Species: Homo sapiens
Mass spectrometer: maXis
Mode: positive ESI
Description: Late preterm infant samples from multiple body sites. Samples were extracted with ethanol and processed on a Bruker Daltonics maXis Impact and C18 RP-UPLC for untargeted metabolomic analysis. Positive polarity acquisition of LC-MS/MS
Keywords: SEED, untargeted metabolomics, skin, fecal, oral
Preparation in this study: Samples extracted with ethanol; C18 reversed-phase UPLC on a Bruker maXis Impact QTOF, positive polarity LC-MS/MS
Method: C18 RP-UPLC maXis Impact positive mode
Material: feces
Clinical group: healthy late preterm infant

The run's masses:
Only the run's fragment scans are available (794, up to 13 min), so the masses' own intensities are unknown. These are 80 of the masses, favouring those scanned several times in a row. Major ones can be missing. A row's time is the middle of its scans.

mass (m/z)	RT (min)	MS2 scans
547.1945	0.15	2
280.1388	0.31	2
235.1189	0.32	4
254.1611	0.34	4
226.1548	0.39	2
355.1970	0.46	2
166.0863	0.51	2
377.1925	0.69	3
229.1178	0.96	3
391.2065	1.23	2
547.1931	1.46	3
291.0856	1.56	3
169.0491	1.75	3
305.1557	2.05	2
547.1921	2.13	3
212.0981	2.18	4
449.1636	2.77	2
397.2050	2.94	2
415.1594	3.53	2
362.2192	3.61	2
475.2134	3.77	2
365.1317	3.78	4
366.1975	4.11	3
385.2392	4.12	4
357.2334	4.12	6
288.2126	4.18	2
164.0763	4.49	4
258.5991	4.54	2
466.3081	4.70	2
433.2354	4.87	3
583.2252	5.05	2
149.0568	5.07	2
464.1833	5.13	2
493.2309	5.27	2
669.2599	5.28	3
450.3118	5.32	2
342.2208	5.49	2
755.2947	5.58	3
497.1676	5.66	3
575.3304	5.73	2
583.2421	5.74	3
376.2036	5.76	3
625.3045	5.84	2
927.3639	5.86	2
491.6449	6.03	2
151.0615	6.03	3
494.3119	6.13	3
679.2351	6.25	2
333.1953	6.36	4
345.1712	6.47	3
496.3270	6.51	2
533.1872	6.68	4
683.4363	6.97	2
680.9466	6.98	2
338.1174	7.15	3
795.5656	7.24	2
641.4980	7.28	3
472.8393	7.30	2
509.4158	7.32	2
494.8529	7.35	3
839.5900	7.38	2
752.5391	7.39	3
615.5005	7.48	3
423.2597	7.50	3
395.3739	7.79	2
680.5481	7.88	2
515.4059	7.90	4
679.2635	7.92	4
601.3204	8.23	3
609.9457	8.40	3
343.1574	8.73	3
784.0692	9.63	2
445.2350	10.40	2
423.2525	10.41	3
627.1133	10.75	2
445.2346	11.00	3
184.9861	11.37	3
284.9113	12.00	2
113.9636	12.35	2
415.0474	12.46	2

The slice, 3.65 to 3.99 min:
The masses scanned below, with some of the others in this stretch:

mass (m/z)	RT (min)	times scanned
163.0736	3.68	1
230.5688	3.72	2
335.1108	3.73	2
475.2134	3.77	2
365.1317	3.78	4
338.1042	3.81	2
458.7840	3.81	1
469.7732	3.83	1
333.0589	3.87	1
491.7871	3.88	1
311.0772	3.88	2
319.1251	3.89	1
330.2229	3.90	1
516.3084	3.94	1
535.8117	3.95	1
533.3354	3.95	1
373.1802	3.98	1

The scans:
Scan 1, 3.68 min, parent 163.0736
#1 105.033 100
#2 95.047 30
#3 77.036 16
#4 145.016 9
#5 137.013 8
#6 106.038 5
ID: C10H11O2+; most likely C10H10O2 as [M+H]+. No structure assigned. This scan alone may not settle the call. Estimated probability 0.86.
Peak assignments:
105.033 C7H5O+ (loss of C3H6O)
95.047 C6H7O+ (loss of C4H4O)
Possible structures for C10H10O2 [M+H]+ (probability):
Benzoylacetone, CC(=O)CC(=O)c1ccccc1 0.35
Allyl benzoate, C=CCOC(=O)c1ccccc1 0.14
cyclopropyl benzoate, O=C(OC1CC1)c1ccccc1 0.10
none of these 0.41

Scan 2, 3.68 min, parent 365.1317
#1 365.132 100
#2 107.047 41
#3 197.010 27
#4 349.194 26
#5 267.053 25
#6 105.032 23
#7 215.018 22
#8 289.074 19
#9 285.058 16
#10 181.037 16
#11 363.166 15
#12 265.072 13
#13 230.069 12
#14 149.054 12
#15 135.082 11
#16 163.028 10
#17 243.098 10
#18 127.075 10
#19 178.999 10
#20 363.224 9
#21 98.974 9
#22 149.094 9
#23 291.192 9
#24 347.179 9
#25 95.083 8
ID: Ion formula probably C20H22NaO5+. This scan alone may not settle the call.

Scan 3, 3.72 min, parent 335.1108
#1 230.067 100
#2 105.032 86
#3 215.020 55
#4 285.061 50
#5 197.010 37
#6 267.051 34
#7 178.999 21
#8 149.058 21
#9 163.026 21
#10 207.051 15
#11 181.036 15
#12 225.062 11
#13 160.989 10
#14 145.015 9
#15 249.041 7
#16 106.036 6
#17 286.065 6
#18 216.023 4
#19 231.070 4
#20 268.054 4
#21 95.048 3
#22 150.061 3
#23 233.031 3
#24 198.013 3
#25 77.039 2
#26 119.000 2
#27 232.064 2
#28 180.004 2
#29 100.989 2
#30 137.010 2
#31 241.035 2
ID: Reads as metal adduct ion. Estimated probability 0.52.

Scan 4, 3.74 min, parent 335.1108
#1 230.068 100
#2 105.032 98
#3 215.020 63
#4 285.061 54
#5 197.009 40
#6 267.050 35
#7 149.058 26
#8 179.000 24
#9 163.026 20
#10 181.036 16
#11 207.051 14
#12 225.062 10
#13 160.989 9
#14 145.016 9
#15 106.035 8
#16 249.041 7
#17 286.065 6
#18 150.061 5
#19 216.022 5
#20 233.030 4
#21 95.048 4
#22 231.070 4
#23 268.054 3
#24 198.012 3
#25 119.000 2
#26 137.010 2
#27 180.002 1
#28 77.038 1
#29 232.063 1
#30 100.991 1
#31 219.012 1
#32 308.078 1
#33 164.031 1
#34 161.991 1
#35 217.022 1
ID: Reads as metal adduct ion. Estimated probability 0.52.

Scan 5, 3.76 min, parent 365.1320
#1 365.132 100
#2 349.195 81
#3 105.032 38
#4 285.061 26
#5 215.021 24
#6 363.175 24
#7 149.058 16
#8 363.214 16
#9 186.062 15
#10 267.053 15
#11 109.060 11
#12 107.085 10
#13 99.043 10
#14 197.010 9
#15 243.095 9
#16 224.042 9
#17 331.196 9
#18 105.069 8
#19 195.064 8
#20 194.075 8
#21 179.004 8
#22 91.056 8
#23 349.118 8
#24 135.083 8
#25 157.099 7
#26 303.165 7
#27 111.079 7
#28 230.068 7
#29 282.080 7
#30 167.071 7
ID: Ion formula probably C20H22NaO5+. This scan alone may not settle the call.

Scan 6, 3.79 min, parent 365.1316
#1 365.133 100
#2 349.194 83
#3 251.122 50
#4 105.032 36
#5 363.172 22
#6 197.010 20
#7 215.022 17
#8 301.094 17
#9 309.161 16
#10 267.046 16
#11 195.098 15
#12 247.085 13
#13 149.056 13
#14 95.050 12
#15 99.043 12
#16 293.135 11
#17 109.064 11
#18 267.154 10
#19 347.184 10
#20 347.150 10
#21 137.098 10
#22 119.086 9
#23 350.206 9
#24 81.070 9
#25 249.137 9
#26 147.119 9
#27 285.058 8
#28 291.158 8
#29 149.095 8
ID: Ion formula probably C20H22NaO5+. This scan alone may not settle the call.

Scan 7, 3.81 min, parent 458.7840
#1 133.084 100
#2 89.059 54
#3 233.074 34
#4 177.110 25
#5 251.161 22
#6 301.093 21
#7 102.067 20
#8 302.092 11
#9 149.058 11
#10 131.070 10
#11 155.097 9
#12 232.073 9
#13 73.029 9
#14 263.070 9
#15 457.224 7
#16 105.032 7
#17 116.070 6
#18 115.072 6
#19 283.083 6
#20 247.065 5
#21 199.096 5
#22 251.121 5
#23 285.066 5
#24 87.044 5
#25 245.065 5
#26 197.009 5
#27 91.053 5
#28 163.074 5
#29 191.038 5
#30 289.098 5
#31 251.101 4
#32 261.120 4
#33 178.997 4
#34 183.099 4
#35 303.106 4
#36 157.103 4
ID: By mass alone: 116.070 C5H10NO2+, 89.059 C4H9O2+, 73.029 C3H5O2+.

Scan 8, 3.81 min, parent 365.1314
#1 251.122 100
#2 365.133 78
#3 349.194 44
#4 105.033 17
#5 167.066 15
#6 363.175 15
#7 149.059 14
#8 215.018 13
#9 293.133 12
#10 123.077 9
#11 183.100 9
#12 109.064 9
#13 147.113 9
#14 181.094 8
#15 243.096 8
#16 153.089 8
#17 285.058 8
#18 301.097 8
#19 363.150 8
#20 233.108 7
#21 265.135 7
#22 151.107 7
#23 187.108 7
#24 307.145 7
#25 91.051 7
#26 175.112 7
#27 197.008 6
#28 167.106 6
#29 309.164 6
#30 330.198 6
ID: Ion formula probably C20H22NaO5+. This scan alone may not settle the call.

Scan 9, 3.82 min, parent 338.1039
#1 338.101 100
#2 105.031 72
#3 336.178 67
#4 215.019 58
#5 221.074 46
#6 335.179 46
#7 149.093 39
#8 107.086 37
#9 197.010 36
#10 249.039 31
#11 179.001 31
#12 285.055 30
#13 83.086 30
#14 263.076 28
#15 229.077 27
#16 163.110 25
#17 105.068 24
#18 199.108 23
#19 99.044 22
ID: Ion formula probably C18H18NaO5+. The selected precursor is its M+1 isotope peak.

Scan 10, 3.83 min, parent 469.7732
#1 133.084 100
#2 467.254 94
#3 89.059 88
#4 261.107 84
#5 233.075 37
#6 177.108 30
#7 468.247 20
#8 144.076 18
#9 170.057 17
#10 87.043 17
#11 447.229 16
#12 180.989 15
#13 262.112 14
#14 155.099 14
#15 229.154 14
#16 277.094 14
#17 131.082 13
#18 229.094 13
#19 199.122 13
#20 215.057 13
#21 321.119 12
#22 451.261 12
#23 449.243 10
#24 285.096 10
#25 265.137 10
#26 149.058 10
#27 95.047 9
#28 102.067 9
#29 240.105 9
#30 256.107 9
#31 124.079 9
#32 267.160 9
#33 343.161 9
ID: By mass alone: 89.059 C4H9O2+, 87.043 C4H7O2+.

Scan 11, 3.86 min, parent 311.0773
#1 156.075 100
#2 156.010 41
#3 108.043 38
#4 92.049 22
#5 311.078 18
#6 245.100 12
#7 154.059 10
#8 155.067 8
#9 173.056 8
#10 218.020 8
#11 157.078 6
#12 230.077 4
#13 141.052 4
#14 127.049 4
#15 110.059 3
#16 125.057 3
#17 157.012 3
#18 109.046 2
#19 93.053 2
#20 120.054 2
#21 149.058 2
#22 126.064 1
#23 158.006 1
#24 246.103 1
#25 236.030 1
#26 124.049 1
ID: [M+H]+ of C12H14N4O4S, probably Sulfadimethoxine, COc1cc(NS(=O)(=O)c2ccc(N)cc2)nc(OC)n1. Estimated probability 0.79. Likely class: Benzene and substituted derivatives.
Peak assignments:
311.078 C12H15N4O4S+ precursor
245.100 C12H13N4O2+ (loss of H2O2S)
173.056 C6H9N2O4+ (loss of C6H6N2S)
156.075 C6H10N3O2+ (piece *Nc1cc(OC)nc(OC)n1)
154.059 C6H8N3O2+ (piece *Nc1cc(OC)nc(OC)n1)
92.049 C6H6N+ (piece *c1ccc(N)cc1)
Possible structures for C12H14N4O4S [M+H]+ (probability):
Sulfadimethoxine, COc1cc(NS(=O)(=O)c2ccc(N)cc2)nc(OC)n1 0.79
sulphamoprine, COc1cc(OC)nc(NS(=O)(=O)c2ccc(N)cc2)n1 0.09
Sulfadoxine, COc1ncnc(NS(=O)(=O)c2ccc(N)cc2)c1OC 0.05
none of these 0.07

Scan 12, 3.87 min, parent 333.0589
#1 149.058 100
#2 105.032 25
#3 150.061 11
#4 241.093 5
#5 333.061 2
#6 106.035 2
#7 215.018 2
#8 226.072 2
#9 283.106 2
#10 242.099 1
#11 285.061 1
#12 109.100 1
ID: Elutes with scan 11, and together they fit one molecule, C12H14N4O4S, as [M+H]+ there and [M+Na]+ here. [M+Na]+ of C12H14N4O4S, probably Sulfadimethoxine, COc1cc(NS(=O)(=O)c2ccc(N)cc2)nc(OC)n1. Estimated probability 0.73. Likely class: Benzene and substituted derivatives. This ion alone may not settle the call.

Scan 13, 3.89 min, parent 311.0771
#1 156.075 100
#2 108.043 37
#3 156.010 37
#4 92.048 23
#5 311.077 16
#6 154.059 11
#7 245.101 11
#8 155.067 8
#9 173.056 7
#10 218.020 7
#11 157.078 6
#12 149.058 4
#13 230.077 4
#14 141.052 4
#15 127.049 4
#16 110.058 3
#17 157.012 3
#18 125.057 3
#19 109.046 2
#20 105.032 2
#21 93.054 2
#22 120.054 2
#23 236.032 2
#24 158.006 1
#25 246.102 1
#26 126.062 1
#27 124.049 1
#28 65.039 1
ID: [M+H]+ of C12H14N4O4S, probably Sulfadimethoxine, COc1cc(NS(=O)(=O)c2ccc(N)cc2)nc(OC)n1. Estimated probability 0.79. Likely class: Benzene and substituted derivatives.
Peak assignments:
311.077 C12H15N4O4S+ precursor
245.101 C12H13N4O2+ (loss of H2O2S)
173.056 C6H9N2O4+ (loss of C6H6N2S)
156.075 C6H10N3O2+ (piece *Nc1cc(OC)nc(OC)n1)
154.059 C6H8N3O2+ (piece *Nc1cc(OC)nc(OC)n1)
92.048 C6H6N+ (piece *c1ccc(N)cc1)
Possible structures for C12H14N4O4S [M+H]+ (probability):
Sulfadimethoxine, COc1cc(NS(=O)(=O)c2ccc(N)cc2)nc(OC)n1 0.79
sulphamoprine, COc1cc(OC)nc(NS(=O)(=O)c2ccc(N)cc2)n1 0.09
Sulfadoxine, COc1ncnc(NS(=O)(=O)c2ccc(N)cc2)c1OC 0.05
none of these 0.07

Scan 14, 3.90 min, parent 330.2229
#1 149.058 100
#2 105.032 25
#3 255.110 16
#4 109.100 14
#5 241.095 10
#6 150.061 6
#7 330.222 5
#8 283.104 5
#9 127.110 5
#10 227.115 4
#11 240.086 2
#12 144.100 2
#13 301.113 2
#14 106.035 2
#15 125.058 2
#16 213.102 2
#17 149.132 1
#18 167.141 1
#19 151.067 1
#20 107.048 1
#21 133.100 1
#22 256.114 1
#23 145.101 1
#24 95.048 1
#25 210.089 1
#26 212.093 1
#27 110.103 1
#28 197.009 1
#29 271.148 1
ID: Ion formula probably C17H32NO5+. This scan alone may not settle the call. Estimated probability 0.60.
Peak assignments:
149.058 C9H9O2+
127.110 C8H15O+
109.100 C8H13+
105.032 C7H5O+

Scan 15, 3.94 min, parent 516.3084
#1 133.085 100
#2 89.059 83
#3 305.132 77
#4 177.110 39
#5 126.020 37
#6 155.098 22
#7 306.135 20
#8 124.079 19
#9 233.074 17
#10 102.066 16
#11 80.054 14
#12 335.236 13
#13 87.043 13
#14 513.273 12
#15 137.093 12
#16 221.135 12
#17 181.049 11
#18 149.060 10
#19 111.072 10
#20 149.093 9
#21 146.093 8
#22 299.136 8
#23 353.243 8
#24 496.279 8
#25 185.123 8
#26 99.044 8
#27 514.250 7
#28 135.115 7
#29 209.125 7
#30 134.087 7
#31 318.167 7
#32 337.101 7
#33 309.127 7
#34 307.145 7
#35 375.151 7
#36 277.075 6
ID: By mass alone: 89.059 C4H9O2+, 87.043 C4H7O2+.

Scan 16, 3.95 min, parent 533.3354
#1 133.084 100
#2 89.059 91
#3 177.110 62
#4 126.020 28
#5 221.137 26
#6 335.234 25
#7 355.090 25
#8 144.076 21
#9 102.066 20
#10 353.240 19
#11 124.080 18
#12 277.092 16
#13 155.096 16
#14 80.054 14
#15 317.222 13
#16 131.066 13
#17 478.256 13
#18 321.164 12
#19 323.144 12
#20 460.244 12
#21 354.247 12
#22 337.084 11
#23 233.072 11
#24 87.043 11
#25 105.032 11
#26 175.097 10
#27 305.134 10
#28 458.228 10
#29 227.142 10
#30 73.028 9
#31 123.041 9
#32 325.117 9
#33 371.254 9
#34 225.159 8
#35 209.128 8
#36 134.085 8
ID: By mass alone: 89.059 C4H9O2+, 87.043 C4H7O2+, 73.028 C3H5O2+.

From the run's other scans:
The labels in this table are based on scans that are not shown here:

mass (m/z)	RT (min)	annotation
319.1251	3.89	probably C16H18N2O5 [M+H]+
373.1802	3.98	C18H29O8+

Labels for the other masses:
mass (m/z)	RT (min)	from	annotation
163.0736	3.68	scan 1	probably C10H10O2 [M+H]+
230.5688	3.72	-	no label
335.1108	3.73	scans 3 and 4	probably a metal adduct ion
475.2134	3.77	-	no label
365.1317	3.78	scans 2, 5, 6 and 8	tentatively C20H22NaO5+
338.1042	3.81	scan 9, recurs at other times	perhaps an isotope peak of C18H18NaO5+ (perhaps background, or a peak's tail)
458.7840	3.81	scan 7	no label
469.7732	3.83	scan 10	no label
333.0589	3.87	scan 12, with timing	probably [M+Na]+ of the molecule that gives 311.0772 (likely Sulfadimethoxine), often an added standard
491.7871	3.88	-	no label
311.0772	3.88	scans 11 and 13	likely Sulfadimethoxine, C12H14N4O4S [M+H]+, often an added standard
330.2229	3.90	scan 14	tentatively C17H32NO5+
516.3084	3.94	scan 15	no label
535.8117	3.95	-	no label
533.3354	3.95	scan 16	no label

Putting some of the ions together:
- At 3.88 min, 2 masses probably come from one molecule, likely Sulfadimethoxine (C12H14N4O4S), often an added standard: 311.0772 [M+H]+ and 333.0589 [M+Na]+.